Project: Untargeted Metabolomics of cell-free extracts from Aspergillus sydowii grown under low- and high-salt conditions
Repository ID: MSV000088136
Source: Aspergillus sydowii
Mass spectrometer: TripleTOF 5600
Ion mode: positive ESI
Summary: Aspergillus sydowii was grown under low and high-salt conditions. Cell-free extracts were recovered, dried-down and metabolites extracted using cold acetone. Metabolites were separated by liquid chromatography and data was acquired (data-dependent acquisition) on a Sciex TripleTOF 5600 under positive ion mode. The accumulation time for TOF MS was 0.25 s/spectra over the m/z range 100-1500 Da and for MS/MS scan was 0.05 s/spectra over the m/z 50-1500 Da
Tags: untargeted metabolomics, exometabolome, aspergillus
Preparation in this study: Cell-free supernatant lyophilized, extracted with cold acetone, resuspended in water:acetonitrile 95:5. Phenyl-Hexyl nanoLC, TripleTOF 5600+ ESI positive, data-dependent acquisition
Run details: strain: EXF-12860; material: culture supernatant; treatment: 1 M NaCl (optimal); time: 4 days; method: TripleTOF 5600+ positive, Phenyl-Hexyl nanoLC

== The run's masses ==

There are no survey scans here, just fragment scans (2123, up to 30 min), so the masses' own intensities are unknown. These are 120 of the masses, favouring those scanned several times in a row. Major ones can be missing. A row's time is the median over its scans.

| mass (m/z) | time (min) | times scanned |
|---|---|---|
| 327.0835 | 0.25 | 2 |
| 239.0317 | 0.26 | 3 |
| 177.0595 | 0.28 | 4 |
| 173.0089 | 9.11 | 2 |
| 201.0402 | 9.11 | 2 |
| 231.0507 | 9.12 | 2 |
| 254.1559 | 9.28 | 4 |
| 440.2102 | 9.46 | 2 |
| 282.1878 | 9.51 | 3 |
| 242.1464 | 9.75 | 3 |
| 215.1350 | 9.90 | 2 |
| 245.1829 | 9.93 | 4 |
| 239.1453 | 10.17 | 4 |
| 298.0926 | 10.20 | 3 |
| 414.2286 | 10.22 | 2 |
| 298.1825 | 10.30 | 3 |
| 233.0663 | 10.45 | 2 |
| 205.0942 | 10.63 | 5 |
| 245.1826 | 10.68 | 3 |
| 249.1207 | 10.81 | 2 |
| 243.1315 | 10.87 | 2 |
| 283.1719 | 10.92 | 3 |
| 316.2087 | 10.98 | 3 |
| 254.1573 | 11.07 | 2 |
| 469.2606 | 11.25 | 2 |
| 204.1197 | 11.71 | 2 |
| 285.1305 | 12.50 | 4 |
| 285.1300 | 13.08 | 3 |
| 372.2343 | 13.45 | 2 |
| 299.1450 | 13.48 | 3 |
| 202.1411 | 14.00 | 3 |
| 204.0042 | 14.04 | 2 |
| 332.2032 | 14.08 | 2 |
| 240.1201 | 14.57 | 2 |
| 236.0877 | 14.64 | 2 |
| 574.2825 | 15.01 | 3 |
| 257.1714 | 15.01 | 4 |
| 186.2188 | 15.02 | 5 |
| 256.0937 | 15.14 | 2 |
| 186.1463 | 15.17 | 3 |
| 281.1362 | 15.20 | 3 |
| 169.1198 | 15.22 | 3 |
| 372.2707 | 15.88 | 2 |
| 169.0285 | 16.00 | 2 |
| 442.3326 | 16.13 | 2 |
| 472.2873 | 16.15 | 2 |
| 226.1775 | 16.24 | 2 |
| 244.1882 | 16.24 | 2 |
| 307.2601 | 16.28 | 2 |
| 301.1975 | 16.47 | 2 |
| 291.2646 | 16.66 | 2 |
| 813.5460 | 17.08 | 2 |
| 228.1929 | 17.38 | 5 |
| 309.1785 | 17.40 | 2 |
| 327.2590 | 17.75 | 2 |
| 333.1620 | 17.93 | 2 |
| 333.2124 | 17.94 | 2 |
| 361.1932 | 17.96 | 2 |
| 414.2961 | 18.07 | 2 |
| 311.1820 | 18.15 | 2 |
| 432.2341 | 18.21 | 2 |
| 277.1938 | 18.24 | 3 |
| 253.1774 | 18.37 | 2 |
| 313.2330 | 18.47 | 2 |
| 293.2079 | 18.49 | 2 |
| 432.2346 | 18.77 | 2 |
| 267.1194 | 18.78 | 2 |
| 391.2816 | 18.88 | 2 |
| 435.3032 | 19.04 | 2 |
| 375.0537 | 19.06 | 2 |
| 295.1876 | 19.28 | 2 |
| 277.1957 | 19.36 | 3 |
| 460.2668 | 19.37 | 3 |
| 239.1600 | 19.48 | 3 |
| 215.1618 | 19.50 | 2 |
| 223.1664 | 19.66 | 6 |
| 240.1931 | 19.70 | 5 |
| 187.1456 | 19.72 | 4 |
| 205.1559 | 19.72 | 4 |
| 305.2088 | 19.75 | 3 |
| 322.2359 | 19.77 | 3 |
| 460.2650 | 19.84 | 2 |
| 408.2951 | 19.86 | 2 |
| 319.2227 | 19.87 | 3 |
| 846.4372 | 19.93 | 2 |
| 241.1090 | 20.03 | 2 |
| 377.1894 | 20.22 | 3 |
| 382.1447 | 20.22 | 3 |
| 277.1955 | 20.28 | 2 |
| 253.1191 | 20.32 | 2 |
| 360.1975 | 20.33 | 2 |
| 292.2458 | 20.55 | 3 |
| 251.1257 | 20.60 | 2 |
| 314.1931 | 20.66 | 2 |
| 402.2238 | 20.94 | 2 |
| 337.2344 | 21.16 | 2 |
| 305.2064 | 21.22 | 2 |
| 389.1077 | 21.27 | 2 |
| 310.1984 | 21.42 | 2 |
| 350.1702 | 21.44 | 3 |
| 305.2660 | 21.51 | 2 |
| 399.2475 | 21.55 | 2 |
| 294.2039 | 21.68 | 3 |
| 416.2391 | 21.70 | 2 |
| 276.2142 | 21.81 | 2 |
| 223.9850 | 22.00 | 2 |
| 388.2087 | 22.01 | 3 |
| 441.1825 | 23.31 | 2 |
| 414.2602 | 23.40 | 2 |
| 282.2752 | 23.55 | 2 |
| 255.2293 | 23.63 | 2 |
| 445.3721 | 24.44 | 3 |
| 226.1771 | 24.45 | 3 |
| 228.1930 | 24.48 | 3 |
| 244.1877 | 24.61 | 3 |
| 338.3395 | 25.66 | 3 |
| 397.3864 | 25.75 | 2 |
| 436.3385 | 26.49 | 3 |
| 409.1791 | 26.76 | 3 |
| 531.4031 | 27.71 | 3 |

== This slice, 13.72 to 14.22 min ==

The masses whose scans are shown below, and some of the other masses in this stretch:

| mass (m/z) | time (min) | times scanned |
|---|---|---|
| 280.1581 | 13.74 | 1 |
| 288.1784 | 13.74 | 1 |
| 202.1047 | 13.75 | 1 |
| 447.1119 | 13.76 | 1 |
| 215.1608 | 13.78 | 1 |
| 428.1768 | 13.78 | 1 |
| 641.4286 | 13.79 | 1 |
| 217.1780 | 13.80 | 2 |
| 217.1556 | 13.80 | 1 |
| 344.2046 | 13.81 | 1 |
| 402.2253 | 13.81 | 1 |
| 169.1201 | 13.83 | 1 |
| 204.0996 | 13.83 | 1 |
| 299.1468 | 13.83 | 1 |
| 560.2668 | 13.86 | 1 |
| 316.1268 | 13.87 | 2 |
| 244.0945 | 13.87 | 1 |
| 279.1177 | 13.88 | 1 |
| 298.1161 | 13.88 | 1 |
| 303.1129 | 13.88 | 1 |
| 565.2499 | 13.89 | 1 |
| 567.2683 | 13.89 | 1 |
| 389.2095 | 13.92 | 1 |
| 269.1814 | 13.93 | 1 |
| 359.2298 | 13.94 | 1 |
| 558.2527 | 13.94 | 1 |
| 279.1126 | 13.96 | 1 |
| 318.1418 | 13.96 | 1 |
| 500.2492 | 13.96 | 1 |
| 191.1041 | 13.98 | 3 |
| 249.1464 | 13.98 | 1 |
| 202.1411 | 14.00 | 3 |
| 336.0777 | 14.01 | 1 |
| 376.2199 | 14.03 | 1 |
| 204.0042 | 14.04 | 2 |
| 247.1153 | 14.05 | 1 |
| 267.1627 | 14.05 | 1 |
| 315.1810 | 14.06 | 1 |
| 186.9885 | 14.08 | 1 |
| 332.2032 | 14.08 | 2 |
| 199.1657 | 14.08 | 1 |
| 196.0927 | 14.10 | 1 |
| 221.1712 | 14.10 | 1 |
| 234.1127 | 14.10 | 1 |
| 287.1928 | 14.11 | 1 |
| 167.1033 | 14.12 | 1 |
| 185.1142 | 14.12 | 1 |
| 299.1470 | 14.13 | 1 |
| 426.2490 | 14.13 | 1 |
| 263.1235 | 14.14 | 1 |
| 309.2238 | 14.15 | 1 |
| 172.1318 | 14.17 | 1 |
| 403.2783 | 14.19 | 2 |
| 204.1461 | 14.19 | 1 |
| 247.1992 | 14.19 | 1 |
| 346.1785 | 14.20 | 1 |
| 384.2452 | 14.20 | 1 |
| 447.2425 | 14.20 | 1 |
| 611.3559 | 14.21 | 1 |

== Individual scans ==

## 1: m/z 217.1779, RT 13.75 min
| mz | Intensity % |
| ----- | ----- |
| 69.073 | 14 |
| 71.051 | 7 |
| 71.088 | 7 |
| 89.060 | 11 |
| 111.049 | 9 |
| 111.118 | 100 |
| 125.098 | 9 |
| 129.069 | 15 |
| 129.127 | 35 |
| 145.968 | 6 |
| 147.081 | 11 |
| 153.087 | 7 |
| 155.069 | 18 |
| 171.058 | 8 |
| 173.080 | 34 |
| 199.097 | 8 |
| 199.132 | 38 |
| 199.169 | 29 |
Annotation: Ion C12H25O3+, likely [M+H]+ of C12H24O3; structure open.
Chance of each structure for C12H24O3 [M+H]+: CC(C)C(=O)OCC(C)(C)C(O)C(C)C, p=0.20 | 3-hydroxy-2,4,4-trimethylpentyl 2-methylpropanoate, CC(C)C(=O)OCC(C)C(O)C(C)(C)C, p=0.03 | Propanoic acid, 2-methyl-, 2-ethyl-3-hydroxyhexyl ester, CCCC(O)C(CC)COC(=O)C(C)C, p=0.03 | something else, p=0.74
Peak formulas, by exact mass: 71.051: C4H7O+ (loss of C8H18O2) | 111.118: C8H15+ (loss of C4H10O3) | 129.127: C8H17O+ (loss of C4H8O2) | 199.169: C12H23O2+ (loss of H2O)

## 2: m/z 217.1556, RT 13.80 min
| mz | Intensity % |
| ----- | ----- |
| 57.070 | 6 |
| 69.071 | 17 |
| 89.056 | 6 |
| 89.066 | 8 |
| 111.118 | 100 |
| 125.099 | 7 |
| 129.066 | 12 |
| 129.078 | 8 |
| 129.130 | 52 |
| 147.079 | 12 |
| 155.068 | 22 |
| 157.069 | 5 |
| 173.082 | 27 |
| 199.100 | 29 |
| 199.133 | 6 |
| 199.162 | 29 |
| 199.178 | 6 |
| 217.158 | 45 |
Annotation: By mass alone: 111.118 C8H15+, 69.071 C5H9+, 57.070 C4H9+.

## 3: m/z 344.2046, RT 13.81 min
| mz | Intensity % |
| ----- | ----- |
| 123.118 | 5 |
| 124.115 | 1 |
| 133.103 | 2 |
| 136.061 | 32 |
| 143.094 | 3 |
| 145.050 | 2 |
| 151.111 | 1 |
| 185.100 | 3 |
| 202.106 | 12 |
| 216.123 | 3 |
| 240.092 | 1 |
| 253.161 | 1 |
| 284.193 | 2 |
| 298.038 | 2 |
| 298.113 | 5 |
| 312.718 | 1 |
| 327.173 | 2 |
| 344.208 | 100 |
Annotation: Ranked ion formulas (unconfirmed): C15H31NNaO6+ 0.08. By mass alone: 123.118 C9H15+.

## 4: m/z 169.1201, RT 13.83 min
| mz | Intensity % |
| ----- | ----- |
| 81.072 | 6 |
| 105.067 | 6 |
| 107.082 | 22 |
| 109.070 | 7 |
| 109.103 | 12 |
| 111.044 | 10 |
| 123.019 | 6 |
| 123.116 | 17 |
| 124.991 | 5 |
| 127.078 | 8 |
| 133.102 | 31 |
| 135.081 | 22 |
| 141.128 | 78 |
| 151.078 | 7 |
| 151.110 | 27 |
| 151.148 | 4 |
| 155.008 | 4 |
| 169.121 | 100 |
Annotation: Tentative composition C10H17O2+.
Peak formulas, by exact mass: 109.103: C8H13+ (loss of C2H4O2) | 111.044: C6H7O2+ (loss of C4H10) | 123.116: C9H15+ (loss of CH2O2) | 133.102: C10H13+ (loss of 2 H2O) | 135.081: C9H11O+ | 141.128: C9H17O+ (loss of CO) | 151.110: C10H15O+ (loss of H2O) | 169.121: precursor

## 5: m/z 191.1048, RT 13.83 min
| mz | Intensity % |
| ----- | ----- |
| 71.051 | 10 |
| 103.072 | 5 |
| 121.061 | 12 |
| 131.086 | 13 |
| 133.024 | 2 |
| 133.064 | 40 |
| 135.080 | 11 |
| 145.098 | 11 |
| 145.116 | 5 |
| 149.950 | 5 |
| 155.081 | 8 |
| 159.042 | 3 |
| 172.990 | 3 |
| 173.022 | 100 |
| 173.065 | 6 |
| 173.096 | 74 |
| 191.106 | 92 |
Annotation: Ion C12H15O2+, likely [M+H]+ of C12H14O2; structure open. This scan alone may not settle the call.
Chance of each structure for C12H14O2 [M+H]+: 1-phenylhexane-1,5-dione, CC(=O)CCCC(=O)c1ccccc1, p=0.14 | something else, p=0.86
Peak formulas, by exact mass: 131.086: C10H11+ (loss of C2H4O2) | 133.064: C9H9O+ (loss of C3H6O) | 135.080: C9H11O+ (loss of C3H4O) | 173.096: C12H13O+ (loss of H2O) | 191.106: precursor

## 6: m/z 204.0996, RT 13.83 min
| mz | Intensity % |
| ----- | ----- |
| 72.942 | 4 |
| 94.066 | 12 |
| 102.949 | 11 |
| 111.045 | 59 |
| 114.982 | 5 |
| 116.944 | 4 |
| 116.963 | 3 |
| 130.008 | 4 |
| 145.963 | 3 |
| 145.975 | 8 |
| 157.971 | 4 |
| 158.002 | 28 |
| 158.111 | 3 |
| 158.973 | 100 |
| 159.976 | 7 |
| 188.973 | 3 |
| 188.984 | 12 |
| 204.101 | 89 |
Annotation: Tentative composition C12H14NO2+.

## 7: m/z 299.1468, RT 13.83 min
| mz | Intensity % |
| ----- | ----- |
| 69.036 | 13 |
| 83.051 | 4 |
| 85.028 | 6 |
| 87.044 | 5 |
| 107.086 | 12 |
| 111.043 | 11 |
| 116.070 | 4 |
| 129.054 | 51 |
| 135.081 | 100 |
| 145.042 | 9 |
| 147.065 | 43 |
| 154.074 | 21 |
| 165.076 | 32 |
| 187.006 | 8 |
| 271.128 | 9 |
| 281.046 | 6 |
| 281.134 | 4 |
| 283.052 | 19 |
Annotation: Ion C15H23O6+, likely [M+H]+ of C15H22O6; structure open.
Chance of each structure for C15H22O6 [M+H]+: Cc1ccc(C2OC(CO)C(O)C(C(O)CO)O2)cc1C, p=0.07 | CCC1(c2ccccc2)OC(C(O)CO)C(C(O)CO)O1, p=0.03 | something else, p=0.90
Peak formulas, by exact mass: 83.051: C5H7O+ | 85.028: C4H5O2+ | 87.044: C4H7O2+ | 107.086: C8H11+ (loss of C7H12O6) | 111.043: C6H7O2+ (loss of C9H16O4) | 129.054: C6H9O3+ (loss of C9H14O3) | 135.081: C9H11O+ (loss of C6H12O5) | 147.065: C6H11O4+ (loss of C9H12O2) | 165.076: C6H13O5+ (loss of C9H10O)

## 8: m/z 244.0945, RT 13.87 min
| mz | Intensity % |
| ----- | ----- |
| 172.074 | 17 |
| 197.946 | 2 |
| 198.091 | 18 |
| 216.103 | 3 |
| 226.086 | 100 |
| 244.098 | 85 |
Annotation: [M+Na]+ of C12H15NO3; best candidate, uncertain: 3-phenyl-2-(propanoylamino)propanoic acid, CCC(=O)NC(Cc1ccccc1)C(=O)O. Likely class: Carboxylic acids and derivatives. This ion alone may not settle the call.
Peak formulas, by exact mass: 198.091: C11H13NNaO+ (loss of CH2O2) | 226.086: C12H13NNaO2+ (loss of H2O)

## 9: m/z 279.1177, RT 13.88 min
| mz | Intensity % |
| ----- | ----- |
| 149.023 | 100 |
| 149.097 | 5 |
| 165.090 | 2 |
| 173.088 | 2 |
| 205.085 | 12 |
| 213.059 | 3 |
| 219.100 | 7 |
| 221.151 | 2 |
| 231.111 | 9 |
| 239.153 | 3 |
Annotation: Ion formula C14H19N2O2S+; adduct and structure open. This scan alone may not settle the call. Much of the strong signal is not assigned to this ion.

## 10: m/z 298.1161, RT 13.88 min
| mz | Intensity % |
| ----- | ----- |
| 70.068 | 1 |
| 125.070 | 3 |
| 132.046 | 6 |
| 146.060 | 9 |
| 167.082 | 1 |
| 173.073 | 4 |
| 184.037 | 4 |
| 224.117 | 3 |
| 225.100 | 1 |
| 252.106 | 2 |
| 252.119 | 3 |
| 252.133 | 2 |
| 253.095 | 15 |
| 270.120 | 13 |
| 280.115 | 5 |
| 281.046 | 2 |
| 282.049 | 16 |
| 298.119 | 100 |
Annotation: Ion formula C16H16N3O3+; adduct and structure open.

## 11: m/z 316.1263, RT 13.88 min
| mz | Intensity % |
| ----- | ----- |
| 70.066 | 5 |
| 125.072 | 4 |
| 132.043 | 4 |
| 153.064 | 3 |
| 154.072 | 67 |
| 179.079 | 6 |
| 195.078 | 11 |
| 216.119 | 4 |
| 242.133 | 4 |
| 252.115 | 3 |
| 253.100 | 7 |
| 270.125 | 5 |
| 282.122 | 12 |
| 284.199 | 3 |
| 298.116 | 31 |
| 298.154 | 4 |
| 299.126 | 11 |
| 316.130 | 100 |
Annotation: Ion C16H18N3O4+, likely [M+H]+ of C16H17N3O4; structure open.
Chance of each structure for C16H17N3O4 [M+H]+: Asperochramide D, O=C1NC(CC2(O)C(=O)Nc3ccccc32)C(=O)N2CCCC12, p=0.11 | something else, p=0.89
Peak formulas, by exact mass: 70.066: C4H8N+ | 125.072: C6H9N2O+ (loss of C10H9NO3) | 132.043: C8H6NO+ (loss of C8H12N2O3) | 195.078: C9H11N2O3+ (loss of C7H7NO) | 252.115: C15H14N3O+ (loss of CH2O2 + H2O) | 253.100: C15H13N2O2+ (loss of CH5NO2) | 270.125: C15H16N3O2+ (loss of CH2O2) | 298.116: C16H16N3O3+ (loss of H2O) | 316.130: precursor

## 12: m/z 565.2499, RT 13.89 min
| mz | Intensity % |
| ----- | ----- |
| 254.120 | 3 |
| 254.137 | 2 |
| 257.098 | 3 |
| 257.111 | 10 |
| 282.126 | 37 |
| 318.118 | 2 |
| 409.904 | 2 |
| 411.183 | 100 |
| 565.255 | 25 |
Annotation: Tentative composition C32H33N6O4+.
Chance of each structure for C32H32N6O4 [M+H]+: O=C1NC(Cc2cn(C34CC5C(=O)N6CCCC6C(=O)N5C3Nc3ccccc34)c3ccccc23)C(=O)N2CCCC12 (in silico), p=0.11 | Iso-naseseazine B, O=C1NC(Cc2c[nH]c3cc(C45CC6C(=O)N7CCCC7C(=O)N6C4Nc4ccccc45)ccc23)C(=O)N2CCCC12, p=0.08 | something else, p=0.81

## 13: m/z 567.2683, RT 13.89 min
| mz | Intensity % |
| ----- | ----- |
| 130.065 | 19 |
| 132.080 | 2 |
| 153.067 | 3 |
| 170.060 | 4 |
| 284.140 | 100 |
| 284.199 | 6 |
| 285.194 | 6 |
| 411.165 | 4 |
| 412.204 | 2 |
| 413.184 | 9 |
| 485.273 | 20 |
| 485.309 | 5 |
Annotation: Ion formula C32H35N6O4+; adduct and structure open. Likely class: Carboxylic acids and derivatives.
Peak formulas, by exact mass: 130.065: C9H8N+ | 170.060: C11H8NO+ | 284.140: C16H18N3O2+ | 413.184: C26H25N2O3+ (loss of C6H10N4O)

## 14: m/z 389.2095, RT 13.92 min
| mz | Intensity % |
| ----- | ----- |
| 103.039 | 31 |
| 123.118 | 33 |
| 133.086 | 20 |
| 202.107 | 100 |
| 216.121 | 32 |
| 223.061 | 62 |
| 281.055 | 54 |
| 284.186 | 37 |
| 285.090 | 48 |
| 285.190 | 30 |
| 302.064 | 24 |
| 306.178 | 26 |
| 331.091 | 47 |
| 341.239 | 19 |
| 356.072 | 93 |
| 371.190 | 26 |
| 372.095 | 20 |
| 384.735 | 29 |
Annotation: By mass alone: 123.118 C9H15+.

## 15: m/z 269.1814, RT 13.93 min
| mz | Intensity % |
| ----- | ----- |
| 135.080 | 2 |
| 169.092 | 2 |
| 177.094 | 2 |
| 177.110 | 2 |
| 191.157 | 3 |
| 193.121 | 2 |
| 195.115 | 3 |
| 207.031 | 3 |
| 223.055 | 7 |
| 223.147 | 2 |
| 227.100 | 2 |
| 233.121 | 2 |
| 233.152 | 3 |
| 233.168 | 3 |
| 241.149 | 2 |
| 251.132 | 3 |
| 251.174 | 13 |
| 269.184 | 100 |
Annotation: Neutral losses: H2O to 251.174, C2H4 to 241.149.

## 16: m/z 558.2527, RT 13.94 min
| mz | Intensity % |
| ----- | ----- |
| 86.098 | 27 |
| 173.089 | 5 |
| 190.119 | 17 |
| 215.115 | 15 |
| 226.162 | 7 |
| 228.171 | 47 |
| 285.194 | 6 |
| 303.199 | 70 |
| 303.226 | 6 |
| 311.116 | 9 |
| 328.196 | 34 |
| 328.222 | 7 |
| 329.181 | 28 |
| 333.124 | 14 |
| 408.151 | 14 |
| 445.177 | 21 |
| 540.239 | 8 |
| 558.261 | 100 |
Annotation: Neutral losses: H2O to 540.239. By mass alone: 86.098 C5H12N+. Often a marker: 86.098 (leucine or isoleucine immonium); isomers are possible.

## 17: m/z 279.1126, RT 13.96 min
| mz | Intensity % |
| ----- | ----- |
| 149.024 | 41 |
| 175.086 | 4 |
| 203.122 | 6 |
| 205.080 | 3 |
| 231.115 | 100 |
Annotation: Ion C14H19N2O2S+, likely [M+H]+ of C14H18N2O2S; structure open.
Chance of each structure for C14H18N2O2S [M+H]+: 3-benzyl-6-(2-methylsulfanylethyl)piperazine-2,5-dione, CSCCC1NC(=O)C(Cc2ccccc2)NC1=O (in silico), p=0.20 | something else, p=0.80
Peak formulas, by exact mass: 231.115: C13H15N2O2+ (loss of CH4S)

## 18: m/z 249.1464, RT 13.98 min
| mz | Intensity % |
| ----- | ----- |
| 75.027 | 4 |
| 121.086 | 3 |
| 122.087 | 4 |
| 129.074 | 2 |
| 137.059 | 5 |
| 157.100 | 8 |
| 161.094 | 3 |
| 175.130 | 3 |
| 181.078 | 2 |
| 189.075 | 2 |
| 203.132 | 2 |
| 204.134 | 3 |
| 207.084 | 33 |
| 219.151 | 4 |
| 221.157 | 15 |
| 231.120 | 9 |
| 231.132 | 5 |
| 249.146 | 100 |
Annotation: Tentative composition C15H21O3+.

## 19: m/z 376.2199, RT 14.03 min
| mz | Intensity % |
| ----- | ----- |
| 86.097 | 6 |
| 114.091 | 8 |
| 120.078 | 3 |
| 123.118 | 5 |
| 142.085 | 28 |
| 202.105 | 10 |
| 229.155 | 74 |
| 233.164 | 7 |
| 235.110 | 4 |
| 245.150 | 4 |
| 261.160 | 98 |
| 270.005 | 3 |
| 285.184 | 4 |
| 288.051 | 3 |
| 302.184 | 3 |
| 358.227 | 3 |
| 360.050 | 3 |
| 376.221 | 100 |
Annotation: Ion C20H30N3O4+, likely [M+H]+ of C20H29N3O4; structure open.
Chance of each structure for C20H29N3O4 [M+H]+: CC(C)C(C(=O)N1CCCC1C(=O)O)N(C)C(=O)C(N)Cc1ccccc1 (in silico), p=0.20 | something else, p=0.80
Peak formulas, by exact mass: 86.097: C5H12N+ | 114.091: C6H12NO+ | 123.118: C9H15+ | 142.085: C7H12NO2+ | 229.155: C11H21N2O3+ (loss of C9H9NO) | 233.164: C14H21N2O+ (loss of C6H9NO3) | 261.160: C15H21N2O2+ (loss of C5H9NO2) | 376.221: precursor

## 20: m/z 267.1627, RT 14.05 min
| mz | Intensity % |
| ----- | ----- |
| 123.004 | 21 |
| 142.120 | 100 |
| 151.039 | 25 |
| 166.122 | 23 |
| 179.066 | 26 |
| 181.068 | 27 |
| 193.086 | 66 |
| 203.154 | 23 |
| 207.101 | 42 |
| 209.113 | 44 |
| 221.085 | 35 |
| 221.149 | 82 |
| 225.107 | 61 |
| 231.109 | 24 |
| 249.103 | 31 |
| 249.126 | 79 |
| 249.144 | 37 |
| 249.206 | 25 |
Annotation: Not annotated.

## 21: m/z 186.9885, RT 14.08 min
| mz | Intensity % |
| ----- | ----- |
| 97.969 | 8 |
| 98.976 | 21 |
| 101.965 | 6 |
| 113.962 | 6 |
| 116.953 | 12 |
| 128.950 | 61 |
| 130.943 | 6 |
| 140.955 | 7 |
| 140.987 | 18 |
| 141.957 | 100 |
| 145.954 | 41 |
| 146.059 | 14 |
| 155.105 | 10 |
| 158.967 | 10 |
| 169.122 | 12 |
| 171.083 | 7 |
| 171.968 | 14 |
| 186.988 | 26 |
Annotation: Likely inorganic or metal-containing ion.

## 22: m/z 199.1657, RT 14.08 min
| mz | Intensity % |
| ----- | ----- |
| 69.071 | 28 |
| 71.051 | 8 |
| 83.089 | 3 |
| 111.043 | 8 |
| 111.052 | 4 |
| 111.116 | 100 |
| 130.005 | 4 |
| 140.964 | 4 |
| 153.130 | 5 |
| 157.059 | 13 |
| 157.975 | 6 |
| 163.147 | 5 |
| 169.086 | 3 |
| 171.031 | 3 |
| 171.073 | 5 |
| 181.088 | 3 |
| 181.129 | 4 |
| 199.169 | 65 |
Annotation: Unknown.

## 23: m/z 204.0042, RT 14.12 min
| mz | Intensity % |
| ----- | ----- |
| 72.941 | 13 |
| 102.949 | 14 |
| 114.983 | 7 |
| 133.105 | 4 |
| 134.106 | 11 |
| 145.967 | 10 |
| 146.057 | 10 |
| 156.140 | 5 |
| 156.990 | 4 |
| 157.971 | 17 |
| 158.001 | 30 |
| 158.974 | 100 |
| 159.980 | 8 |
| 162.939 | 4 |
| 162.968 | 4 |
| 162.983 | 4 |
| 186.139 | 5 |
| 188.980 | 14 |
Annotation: Likely inorganic or metal-containing ion. This scan alone may not settle the call.

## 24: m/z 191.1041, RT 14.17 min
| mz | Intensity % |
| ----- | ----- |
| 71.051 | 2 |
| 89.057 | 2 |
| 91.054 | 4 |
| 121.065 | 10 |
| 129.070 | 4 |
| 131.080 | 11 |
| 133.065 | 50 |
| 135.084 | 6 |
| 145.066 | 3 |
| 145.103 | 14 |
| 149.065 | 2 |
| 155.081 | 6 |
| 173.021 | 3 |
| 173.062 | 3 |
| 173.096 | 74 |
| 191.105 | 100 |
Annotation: Ion C12H15O2+, likely [M+H]+ of C12H14O2; structure open.
Chance of each structure for C12H14O2 [M+H]+: 1-phenylhexane-1,5-dione, CC(=O)CCCC(=O)c1ccccc1, p=0.13 | something else, p=0.87
Peak formulas, by exact mass: 91.054: C7H7+ (loss of C5H8O2) | 121.065: C8H9O+ (loss of C4H6O) | 129.070: C10H9+ (loss of C2H6O2) | 133.065: C9H9O+ (loss of C3H6O) | 145.066: C10H9O+ (loss of C2H6O) | 145.103: C11H13+ (loss of CH2O2) | 173.096: C12H13O+ (loss of H2O) | 191.105: precursor

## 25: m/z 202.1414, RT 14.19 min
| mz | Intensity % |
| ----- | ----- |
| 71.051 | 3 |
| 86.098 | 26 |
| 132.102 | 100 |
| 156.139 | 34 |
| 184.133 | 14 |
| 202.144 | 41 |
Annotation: Tentative composition C10H20NO3+. This scan alone may not settle the call.
Chance of each structure for C10H19NO3 [M+H]+: C4:0 N-Acyl Leucine, CCCC(=O)NC(CC(C)C)C(=O)O, p=0.07 | N-butyryl-isoleucine, CCCC(=O)NC(C(=O)O)C(C)CC, p=0.03 | something else, p=0.90
Peak formulas, by exact mass: 86.098: C5H12N+ (loss of C5H8O3) | 132.102: C6H14NO2+ (loss of C4H6O) | 156.139: C9H18NO+ (loss of CH2O2) | 184.133: C10H18NO2+ (loss of H2O) | 202.144: precursor

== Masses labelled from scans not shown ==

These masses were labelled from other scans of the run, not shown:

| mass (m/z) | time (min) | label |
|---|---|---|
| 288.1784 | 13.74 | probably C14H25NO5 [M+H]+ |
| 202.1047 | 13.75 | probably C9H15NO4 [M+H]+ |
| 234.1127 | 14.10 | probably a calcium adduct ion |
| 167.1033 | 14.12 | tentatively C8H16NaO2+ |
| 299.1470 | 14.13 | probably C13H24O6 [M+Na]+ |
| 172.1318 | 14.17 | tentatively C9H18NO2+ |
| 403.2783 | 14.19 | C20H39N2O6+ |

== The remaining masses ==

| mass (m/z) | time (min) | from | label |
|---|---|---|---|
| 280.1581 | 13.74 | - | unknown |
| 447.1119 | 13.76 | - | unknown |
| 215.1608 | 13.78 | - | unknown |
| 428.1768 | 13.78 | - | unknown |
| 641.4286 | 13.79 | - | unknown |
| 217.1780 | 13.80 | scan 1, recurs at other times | probably C12H24O3 [M+H]+ (perhaps background, or a peak's tail) |
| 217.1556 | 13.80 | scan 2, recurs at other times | unknown (perhaps background, or a peak's tail) |
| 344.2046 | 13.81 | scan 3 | unknown |
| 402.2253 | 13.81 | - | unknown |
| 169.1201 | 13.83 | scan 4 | tentatively C10H17O2+ |
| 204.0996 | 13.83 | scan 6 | tentatively C12H14NO2+ |
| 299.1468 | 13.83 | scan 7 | probably C15H22O6 [M+H]+ |
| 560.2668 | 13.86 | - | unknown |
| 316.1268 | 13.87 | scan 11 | probably C16H17N3O4 [M+H]+ |
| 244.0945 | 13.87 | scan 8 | tentatively 3-phenyl-2-(propanoylamino)propanoic acid, C12H15NO3 [M+Na]+ |
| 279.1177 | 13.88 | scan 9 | probably C14H19N2O2S+ (the spectrum may be mixed) |
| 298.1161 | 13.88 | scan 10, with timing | probably [M+H-H2O]+ of the molecule that gives 316.1268 (C16H17N3O4) |
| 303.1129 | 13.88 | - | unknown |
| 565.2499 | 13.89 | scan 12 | tentatively C32H33N6O4+ |
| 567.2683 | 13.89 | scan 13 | C32H35N6O4+ |
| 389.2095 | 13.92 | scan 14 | unknown |
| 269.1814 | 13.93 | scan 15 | unknown |
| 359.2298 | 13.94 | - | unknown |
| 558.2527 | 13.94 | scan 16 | unknown |
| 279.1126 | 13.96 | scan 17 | probably C14H18N2O2S [M+H]+ |
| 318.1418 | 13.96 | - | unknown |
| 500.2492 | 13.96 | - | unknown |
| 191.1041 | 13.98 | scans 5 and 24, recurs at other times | probably C12H14O2 [M+H]+ (perhaps background, or a peak's tail) |
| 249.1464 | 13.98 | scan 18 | tentatively C15H21O3+ |
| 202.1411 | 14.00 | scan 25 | tentatively C10H20NO3+ |
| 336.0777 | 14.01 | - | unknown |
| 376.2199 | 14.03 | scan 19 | probably C20H29N3O4 [M+H]+ |
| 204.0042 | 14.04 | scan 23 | probably an inorganic or metal-containing ion |
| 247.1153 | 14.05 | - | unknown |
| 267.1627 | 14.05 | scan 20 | unknown |
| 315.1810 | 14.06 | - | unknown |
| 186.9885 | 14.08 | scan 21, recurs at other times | probably an inorganic or metal-containing ion (perhaps background, or a peak's tail) |
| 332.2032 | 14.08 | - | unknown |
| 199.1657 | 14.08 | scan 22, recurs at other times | unknown (perhaps background, or a peak's tail) |
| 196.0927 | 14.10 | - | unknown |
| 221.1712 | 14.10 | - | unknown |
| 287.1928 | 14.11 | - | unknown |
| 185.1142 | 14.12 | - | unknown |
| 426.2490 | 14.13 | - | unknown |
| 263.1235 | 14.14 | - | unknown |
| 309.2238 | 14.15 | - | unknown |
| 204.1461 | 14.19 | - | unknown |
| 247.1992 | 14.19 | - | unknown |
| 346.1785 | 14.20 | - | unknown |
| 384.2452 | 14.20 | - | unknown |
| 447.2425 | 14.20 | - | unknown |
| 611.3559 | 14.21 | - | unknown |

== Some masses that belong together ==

- At 13.87 min, 2 masses probably come from one molecule, C16H17N3O4: 316.1268 [M+H]+ and 298.1161 [M+H-H2O]+.